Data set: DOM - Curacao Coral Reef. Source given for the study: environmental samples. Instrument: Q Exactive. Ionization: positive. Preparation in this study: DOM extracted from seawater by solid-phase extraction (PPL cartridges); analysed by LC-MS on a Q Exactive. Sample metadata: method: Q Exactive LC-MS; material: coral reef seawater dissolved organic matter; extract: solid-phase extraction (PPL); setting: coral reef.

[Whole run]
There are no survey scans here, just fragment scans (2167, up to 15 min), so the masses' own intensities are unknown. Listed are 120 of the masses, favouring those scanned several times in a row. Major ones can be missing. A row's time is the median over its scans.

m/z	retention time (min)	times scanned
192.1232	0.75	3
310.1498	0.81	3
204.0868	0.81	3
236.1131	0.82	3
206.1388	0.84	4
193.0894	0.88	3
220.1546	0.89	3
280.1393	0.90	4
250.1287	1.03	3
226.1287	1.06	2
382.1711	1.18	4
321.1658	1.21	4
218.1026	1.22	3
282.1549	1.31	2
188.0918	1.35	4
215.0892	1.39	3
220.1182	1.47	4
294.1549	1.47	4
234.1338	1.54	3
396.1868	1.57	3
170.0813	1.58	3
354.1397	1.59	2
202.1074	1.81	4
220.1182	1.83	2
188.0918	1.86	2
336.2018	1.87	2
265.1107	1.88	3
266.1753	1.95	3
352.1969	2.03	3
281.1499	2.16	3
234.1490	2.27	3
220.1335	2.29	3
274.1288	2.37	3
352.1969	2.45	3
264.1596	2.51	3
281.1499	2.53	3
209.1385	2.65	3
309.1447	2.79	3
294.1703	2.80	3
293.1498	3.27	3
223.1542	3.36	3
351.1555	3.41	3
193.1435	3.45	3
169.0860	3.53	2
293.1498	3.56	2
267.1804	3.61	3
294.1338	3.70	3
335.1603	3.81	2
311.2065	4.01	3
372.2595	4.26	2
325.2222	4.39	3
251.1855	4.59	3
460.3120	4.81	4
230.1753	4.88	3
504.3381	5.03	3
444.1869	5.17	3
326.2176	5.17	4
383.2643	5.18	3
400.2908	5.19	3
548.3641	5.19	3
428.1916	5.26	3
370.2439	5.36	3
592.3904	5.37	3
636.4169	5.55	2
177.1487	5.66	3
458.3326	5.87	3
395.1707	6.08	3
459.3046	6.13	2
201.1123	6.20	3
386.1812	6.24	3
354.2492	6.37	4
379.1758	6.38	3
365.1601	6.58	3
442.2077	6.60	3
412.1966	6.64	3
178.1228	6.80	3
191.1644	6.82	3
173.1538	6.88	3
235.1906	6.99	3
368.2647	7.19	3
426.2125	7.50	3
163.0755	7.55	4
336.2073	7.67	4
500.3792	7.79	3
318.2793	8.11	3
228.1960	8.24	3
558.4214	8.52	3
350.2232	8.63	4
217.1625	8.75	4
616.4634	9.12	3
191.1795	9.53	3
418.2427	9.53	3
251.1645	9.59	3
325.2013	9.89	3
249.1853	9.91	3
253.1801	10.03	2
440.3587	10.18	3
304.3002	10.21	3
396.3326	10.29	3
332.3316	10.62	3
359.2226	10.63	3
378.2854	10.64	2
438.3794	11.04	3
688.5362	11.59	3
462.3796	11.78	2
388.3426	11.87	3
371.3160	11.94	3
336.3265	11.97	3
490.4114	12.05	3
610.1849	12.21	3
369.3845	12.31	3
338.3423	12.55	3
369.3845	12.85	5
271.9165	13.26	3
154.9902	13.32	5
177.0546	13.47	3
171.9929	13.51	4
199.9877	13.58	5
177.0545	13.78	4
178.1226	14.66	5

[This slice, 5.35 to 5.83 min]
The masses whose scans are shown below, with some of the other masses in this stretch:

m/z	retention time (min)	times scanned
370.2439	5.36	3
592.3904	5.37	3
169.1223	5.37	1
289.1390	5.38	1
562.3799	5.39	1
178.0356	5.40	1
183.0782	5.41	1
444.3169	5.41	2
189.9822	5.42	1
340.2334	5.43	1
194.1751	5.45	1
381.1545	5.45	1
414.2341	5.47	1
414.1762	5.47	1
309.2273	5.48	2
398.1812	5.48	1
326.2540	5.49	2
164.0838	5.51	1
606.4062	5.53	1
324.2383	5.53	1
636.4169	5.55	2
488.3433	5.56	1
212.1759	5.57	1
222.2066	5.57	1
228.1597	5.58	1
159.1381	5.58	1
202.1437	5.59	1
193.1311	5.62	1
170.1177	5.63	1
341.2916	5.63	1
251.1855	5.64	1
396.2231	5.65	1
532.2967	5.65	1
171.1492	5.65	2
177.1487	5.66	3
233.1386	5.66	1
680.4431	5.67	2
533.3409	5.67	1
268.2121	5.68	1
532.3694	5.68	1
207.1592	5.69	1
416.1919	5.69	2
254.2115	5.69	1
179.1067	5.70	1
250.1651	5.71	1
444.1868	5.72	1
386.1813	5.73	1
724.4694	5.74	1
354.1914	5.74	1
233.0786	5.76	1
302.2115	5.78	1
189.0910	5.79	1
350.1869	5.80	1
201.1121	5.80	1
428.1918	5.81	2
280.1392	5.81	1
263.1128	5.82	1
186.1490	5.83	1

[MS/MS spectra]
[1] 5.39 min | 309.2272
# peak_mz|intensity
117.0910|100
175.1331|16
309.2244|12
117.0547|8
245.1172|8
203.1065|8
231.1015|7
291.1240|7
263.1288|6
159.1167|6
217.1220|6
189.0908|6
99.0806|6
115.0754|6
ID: Fragments: 175.1331 C9H19O3+, 159.1167 C12H15+, 117.0910 C6H13O2+, 117.0547 C5H9O3+. Best ion formula, uncertain: C15H33O6+. (p = 0.81).
Candidates for C15H32O6 [M+H]+, with the chance of each:
- PPG (5), CC(O)COC(C)COC(C)COC(C)COC(C)CO (0.21)
- CC(O)COC(C)COCC(C)OCC(C)OCC(C)O (0.08)
- not listed (0.71)

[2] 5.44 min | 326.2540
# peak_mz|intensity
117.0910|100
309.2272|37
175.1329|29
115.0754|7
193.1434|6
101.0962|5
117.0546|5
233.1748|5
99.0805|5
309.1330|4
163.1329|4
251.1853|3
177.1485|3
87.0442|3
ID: Neutral losses: NH3 to 309.2272. Fragments: 309.2272 C15H33O6+, 175.1329 C9H19O3+, 117.0910 C6H13O2+. [M+NH4]+ of C15H32O6; a weak lead is PPG (5), CC(O)COC(C)COC(C)COC(C)COC(C)CO or something close to it. (p = 0.56). Class: Organooxygen compounds.
Candidates for C15H32O6 [M+NH4]+, with the chance of each:
- PPG (5), CC(O)COC(C)COC(C)COC(C)COC(C)CO (0.33)
- OCCCOCCCOCCCOCCCOCCCO (0.22)
- CC(O)COCC(C)OCC(C)OCC(C)OCC(C)O (in silico) (0.06)
- CC(O)COC(C)COCC(C)OCC(C)OCC(C)O (0.04)
- CC(O)COCC(C)OC(C)COCC(C)OC(C)CO (0.03)
- not listed (0.32)

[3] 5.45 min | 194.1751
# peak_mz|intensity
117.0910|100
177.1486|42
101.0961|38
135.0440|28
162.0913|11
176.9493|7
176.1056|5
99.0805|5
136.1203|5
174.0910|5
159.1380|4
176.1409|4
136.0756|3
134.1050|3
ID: Neutral losses: NH3 to 177.1486. Fragments: 177.1486 C9H21O3+, 117.0910 C6H13O2+. Best ion formula, uncertain: C9H24NO3+. (p = 0.82)

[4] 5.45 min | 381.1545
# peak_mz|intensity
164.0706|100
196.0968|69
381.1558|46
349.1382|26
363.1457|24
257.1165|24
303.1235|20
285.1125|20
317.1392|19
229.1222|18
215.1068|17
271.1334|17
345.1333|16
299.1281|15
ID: Neutral losses: 2 H2O to 345.1333, CH2O2 + H2O to 317.1392. Assigned product ions: 303.1235 C17H19O5+, 285.1125 C17H17O4+, 257.1165 C16H17O3+. C19H25O8+; most likely C19H24O8 as [M+H]+. No structure assigned. (p = 0.86)

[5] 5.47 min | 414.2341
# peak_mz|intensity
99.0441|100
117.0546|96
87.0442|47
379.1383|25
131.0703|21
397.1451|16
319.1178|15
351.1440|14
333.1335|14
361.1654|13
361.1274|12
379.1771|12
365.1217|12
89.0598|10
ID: By mass alone: 131.0703 C6H11O3+, 117.0546 C5H9O3+, 99.0441 C5H7O2+, 89.0598 C4H9O2+, 87.0442 C4H7O2+. Candidate ion formulas, none certain: C17H36NO10+ 0.22.

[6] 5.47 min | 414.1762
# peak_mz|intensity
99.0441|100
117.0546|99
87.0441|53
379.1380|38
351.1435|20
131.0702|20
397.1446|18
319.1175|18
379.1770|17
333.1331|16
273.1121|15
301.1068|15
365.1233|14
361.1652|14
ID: Neutral losses: H2O + NH3 to 379.1380. Fragment formulas: 117.0546 C5H9O3+, 99.0441 C5H7O2+, 87.0441 C4H7O2+. C19H28NO9+; most likely C19H24O9 as [M+NH4]+. No structure assigned. (p = 0.89)

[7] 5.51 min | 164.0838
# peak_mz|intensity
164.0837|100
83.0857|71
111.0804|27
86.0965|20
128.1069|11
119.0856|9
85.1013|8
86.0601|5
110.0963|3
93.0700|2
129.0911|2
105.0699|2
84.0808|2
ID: Neutral losses: HCl to 128.1069. Fragments: 86.0965 C5H12N+, 83.0857 C6H11+. Best ion formula, uncertain: C7H15ClNO+. (p = 0.59).
Candidates for C7H14ClNO [M+H]+, with the chance of each:
- 7-chloroheptanamide, NC(=O)CCCCCCCl (0.23)
- not listed (0.77)

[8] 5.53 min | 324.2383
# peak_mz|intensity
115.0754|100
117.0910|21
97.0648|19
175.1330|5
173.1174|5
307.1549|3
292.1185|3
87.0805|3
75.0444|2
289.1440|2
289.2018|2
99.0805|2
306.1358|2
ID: Peaks explained: 175.1330 C9H19O3+, 173.1174 C9H17O3+, 117.0910 C6H13O2+, 115.0754 C6H11O2+, 97.0648 C6H9O+. C15H34NO6+; most likely C15H30O6 as [M+NH4]+. No structure assigned. (p = 1.00)

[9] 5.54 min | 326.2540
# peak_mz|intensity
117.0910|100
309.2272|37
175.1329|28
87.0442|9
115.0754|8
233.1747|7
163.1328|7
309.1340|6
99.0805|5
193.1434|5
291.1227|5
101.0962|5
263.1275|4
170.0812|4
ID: Peaks explained: 309.2272 C15H33O6+, 233.1747 C12H25O4+, 175.1329 C9H19O3+, 117.0910 C6H13O2+, 115.0754 C6H11O2+, 87.0442 C4H7O2+. C15H36NO6+; most likely C15H32O6 as [M+NH4]+. No structure assigned. (p = 0.97) Class: Organooxygen compounds.

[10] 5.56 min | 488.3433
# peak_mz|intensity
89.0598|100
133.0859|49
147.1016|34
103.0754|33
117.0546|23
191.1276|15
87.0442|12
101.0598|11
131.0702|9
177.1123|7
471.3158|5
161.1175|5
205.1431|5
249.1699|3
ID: Assigned product ions: 147.1016 C7H15O3+, 133.0859 C6H13O3+, 103.0754 C5H11O2+, 89.0598 C4H9O2+. C22H50NO10+; most likely C22H46O10 as [M+NH4]+. No structure assigned. (p = 0.99) Class: Organooxygen compounds.

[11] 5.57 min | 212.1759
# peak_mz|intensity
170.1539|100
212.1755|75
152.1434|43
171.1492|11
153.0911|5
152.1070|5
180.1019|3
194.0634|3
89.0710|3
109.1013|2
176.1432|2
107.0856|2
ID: Assigned ions: 171.1492 C9H19N2O+, 170.1539 C10H20NO+, 152.1434 C10H18N+, 152.1070 C9H14NO+. C11H22N3O+; most likely C11H21N3O as [M+H]+. No structure assigned. (p = 0.80)

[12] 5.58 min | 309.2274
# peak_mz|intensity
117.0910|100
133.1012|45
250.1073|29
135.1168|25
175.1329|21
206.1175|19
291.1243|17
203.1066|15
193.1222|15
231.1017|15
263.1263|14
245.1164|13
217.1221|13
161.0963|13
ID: Comes out with scan 2, and the two masses fit one molecule, C15H32O6, as [M+NH4]+ there and [M+H]+ here. That would make the ion C15H33O6+.

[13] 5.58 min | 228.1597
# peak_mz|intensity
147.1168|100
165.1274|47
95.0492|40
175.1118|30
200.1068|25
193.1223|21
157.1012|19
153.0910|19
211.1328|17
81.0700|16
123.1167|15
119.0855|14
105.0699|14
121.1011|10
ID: Fragments: 193.1223 C12H17O2+, 175.1118 C12H15O+, 165.1274 C11H17O+, 157.1012 C12H13+, 147.1168 C11H15+, 95.0492 C6H7O+. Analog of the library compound (NC(CCCCCC(=O)O)CCCCC(=O)O); mass difference -18.0106, -H2O. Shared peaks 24, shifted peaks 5. That gives C12H22NO3+. The link is tentative.

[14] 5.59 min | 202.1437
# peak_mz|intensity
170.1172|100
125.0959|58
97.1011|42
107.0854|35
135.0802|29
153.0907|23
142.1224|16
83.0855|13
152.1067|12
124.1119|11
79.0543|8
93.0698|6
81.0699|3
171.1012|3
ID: Assigned ions: 170.1172 C9H16NO2+, 125.0959 C8H13O+. Composition C10H20NO3+; not identified further. (p = 1.00) Class: Fatty Acyls.

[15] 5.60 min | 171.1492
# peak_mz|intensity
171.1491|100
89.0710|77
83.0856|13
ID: Peaks explained: 89.0710 C3H9N2O+, 83.0856 C6H11+. C9H19N2O+; most likely C9H18N2O as [M+H]+. No structure assigned. (p = 0.93).
Candidates for C9H18N2O [M+H]+, with the chance of each:
- 2-amino-N-cyclohexylpropanamide, CC(N)C(=O)NC1CCCCC1 (0.08)
- 2-(methylamino)-N-(1-methylcyclopentyl)acetamide, CNCC(=O)NC1(C)CCCC1 (0.04)
- 1-Cyclohexyl-3-ethylurea, CCNC(=O)NC1CCCCC1 (0.04)
- not listed (0.84)

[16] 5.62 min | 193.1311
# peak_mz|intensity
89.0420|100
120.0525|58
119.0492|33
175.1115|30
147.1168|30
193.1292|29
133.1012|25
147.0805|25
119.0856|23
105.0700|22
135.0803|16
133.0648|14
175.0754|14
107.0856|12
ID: Elutes with scan 15, and the two masses fit one molecule, C9H18N2O, as [M+H]+ there and [M+Na]+ here. The ion is then C9H18N2NaO+.

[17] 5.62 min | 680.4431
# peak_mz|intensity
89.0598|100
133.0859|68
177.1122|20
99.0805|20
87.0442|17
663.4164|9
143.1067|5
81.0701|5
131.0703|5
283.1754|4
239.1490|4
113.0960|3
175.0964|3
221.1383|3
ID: Fragment formulas: 133.0859 C6H13O3+, 89.0598 C4H9O2+. C30H66NO15+; most likely C30H62O15 as [M+NH4]+. No structure assigned. (p = 0.86). Class: Organooxygen compounds.
Candidates for C30H62O15 [M+NH4]+, with the chance of each:
- CCOCCOCCOCCOCCOCCOCCOCCOCCOCCOCCOCCOCCOCCOCCO (0.43)
- OCCOCCOCCOCCOCCOCCOCCCCOCCOCCOCCOCCOCCOCCOCCO (0.17)
- not listed (0.40)

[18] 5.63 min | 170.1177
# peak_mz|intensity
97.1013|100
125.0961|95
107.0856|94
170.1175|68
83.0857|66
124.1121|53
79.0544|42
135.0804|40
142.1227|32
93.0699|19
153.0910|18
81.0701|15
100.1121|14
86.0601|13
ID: Fragment formulas: 125.0961 C8H13O+, 107.0856 C8H11+, 97.1013 C7H13+. Composition C9H16NO2+; not identified further. Possibly formed in the source. (p = 1.00)

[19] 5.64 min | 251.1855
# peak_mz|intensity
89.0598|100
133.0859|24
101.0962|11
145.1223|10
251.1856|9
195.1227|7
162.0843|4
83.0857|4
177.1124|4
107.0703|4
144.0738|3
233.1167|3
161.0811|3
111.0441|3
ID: Assigned product ions: 145.1223 C8H17O2+, 133.0859 C6H13O3+, 101.0962 C6H13O+, 89.0598 C4H9O2+. C12H26O5, seen as [M+H]+. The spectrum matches Tetraethyleneglycol monobutyl ether, O(CCO)CCOCCOCCOCCCC (MSI level 2).

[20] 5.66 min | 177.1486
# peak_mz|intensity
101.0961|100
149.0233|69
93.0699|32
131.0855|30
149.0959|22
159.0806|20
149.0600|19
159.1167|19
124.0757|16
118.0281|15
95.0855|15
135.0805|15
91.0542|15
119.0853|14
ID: Assigned product ions: 101.0961 C6H13O+, 93.0699 C7H9+. C9H21O3+; most likely C9H20O3 as [M+H]+. No structure assigned.

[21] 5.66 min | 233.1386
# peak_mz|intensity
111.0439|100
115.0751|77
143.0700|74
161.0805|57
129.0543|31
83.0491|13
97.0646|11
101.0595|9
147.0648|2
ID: Fragment formulas: 161.0805 C7H13O4+, 143.0700 C7H11O3+, 115.0751 C6H11O2+, 111.0439 C6H7O2+. Composition C11H21O5+; not identified further. (p = 1.00)

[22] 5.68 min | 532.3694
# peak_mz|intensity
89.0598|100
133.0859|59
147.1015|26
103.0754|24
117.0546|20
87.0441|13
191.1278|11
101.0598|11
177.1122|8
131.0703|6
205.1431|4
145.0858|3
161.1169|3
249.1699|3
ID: Assigned ions: 147.1015 C7H15O3+, 133.0859 C6H13O3+, 117.0546 C5H9O3+, 103.0754 C5H11O2+, 89.0598 C4H9O2+, 87.0441 C4H7O2+. C24H54NO11+; most likely C24H50O11 as [M+NH4]+. No structure assigned. (p = 0.97). Class: Organooxygen compounds.
Candidates for C24H50O11 [M+NH4]+, with the chance of each:
- COCCOCCOCCOCCOCCOCCOCCOCCOCCOCCOC(C)C (0.11)
- not listed (0.89)

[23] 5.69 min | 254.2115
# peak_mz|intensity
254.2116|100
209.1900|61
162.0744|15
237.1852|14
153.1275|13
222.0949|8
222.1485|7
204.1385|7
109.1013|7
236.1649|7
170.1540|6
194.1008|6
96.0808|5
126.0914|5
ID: Fragment formulas: 237.1852 C15H25O2+, 209.1900 C14H25O+. Composition C15H28NO2+; not identified further. (p = 0.91)

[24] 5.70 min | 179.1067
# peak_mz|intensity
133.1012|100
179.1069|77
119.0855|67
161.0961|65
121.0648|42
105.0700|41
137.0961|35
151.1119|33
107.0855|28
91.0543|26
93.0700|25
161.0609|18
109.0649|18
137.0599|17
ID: Assigned product ions: 161.0961 C11H13O+, 133.1012 C10H13+, 119.0855 C9H11+. C11H15O2+; most likely C11H14O2 as [M+H]+. No structure assigned. (p = 0.77).
Candidates, with the chance of each:
- Loliolide, CC1(C)CC(O)CC2(C)OC(=O)C=C12 as [M+H-H2O]+ (0.19)
- 4a,7-dimethyl-6,8a-dihydro-5H-chromen-2-one, CC1=CC2OC(=O)C=CC2(C)CC1 as [M+H]+ (0.04)
- not listed (0.77)

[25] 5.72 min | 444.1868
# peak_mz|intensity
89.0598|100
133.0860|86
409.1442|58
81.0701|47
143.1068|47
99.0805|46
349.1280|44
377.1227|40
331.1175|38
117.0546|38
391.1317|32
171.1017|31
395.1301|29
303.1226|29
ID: Fragments: 133.0860 C6H13O3+, 89.0598 C4H9O2+, 81.0701 C6H9+. Composition C20H30NO10+; not identified further. (p = 0.99)

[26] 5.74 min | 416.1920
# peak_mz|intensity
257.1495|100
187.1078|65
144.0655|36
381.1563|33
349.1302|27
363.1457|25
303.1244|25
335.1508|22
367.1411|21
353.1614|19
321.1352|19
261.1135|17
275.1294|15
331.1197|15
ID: Composition C19H30NO9+; not identified further. This ion alone may not settle the call.

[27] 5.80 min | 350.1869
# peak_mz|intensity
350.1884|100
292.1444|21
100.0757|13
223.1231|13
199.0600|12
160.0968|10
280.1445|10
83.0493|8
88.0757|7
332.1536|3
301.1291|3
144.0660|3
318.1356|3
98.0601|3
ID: By mass alone: 144.0660 C6H10NO3+, 100.0757 C5H10NO+, 98.0601 C5H8NO+, 88.0757 C4H10NO+, 83.0493 C5H7O+. Candidate ion formulas, none certain: C21H24N3O2+ 0.32.

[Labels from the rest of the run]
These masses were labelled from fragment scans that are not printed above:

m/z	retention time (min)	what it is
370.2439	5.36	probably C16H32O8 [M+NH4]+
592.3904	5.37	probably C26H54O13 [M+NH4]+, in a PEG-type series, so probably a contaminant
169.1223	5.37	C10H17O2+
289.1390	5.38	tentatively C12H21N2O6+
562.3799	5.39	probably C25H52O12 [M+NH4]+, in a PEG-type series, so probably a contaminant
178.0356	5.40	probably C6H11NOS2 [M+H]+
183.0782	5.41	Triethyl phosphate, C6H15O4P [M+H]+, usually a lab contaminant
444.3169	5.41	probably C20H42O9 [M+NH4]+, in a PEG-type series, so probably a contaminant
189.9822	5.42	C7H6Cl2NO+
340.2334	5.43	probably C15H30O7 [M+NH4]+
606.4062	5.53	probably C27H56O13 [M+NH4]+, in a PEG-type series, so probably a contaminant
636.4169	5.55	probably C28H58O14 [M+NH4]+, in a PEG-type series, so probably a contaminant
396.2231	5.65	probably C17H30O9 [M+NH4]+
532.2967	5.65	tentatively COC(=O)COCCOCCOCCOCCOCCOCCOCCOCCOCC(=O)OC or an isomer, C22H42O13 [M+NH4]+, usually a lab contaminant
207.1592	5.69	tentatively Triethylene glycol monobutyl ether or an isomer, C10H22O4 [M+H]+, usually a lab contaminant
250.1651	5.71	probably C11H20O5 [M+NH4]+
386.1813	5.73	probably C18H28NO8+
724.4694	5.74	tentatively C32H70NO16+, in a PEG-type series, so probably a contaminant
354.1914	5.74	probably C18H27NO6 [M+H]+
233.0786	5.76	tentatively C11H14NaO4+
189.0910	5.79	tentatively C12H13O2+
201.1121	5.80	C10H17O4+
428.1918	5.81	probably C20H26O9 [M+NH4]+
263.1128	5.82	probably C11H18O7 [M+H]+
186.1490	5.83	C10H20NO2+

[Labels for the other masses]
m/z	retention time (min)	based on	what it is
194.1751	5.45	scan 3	tentatively C9H24NO3+
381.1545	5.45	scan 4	probably C19H24O8 [M+H]+
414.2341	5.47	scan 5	unassigned
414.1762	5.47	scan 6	probably C19H24O9 [M+NH4]+
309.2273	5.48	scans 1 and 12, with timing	probably [M+H]+ of the molecule that gives 326.2540 (tentatively PPG (5) or an isomer), usually a lab contaminant
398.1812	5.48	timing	probably [M+NH4]+ of the molecule that gives 381.1545 (C19H24O8)
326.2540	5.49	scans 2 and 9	tentatively PPG (5) or an isomer, C15H32O6 [M+NH4]+, usually a lab contaminant
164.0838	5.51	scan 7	tentatively C7H15ClNO+
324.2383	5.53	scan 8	probably C15H30O6 [M+NH4]+
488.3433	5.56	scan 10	probably C22H46O10 [M+NH4]+, in a PEG-type series, so probably a contaminant
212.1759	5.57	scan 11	probably C11H21N3O [M+H]+
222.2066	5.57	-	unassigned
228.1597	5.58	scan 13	C12H22NO3+
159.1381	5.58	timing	probably [M+H-H2O]+ of the molecule that gives 177.1487 (C9H20O3)
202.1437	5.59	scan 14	C10H20NO3+
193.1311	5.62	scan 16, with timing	probably [M+Na]+ of the molecule that gives 171.1492 (C9H18N2O)
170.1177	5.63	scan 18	C9H16NO2+
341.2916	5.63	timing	probably [2M+H]+ of the molecule that gives 171.1492 (C9H18N2O)
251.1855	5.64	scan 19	putatively Tetraethyleneglycol monobutyl ether, C12H26O5 [M+H]+, usually a lab contaminant
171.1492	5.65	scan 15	probably C9H18N2O [M+H]+
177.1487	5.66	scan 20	probably C9H20O3 [M+H]+
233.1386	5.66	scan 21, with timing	probably [M+H]+ of the molecule that gives 250.1651 (C11H20O5)
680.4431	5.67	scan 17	probably C30H62O15 [M+NH4]+, in a PEG-type series, so probably a contaminant
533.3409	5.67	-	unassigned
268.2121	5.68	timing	probably [M+NH4]+ of the molecule that gives 251.1855 (putatively Tetraethyleneglycol monobutyl ether), usually a lab contaminant
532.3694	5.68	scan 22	probably C24H50O11 [M+NH4]+, in a PEG-type series, so probably a contaminant
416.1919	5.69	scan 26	probably C19H30NO9+
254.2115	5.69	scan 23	C15H28NO2+
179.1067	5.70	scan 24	probably C11H14O2 [M+H]+
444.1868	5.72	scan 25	C20H30NO10+
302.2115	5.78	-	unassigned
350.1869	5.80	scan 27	unassigned
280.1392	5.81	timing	probably [M+NH4]+ of the molecule that gives 263.1128 (C11H18O7)

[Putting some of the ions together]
- At 5.45 min, 2 masses probably come from one molecule, C19H24O8: 381.1545 [M+H]+ and 398.1812 [M+NH4]+.
- At 5.49 min, 2 masses probably come from one molecule, tentatively PPG (5) or an isomer (C15H32O6), usually a lab contaminant: 326.2540 [M+NH4]+ and 309.2273 [M+H]+.
- At 5.64 min, 2 masses probably come from one molecule, putatively Tetraethyleneglycol monobutyl ether (C12H26O5), usually a lab contaminant: 251.1855 [M+H]+ and 268.2121 [M+NH4]+.
- At 5.65 min, 3 masses probably come from one molecule, C9H18N2O: 171.1492 [M+H]+, 193.1311 [M+Na]+ and 341.2916 [2M+H]+.
- At 5.66 min, 2 masses probably come from one molecule, C9H20O3: 177.1487 [M+H]+ and 159.1381 [M+H-H2O]+.
- At 5.71 min, 2 masses probably come from one molecule, C11H20O5: 250.1651 [M+NH4]+ and 233.1386 [M+H]+.
- At 5.82 min, 2 masses probably come from one molecule, C11H18O7: 263.1128 [M+H]+ and 280.1392 [M+NH4]+.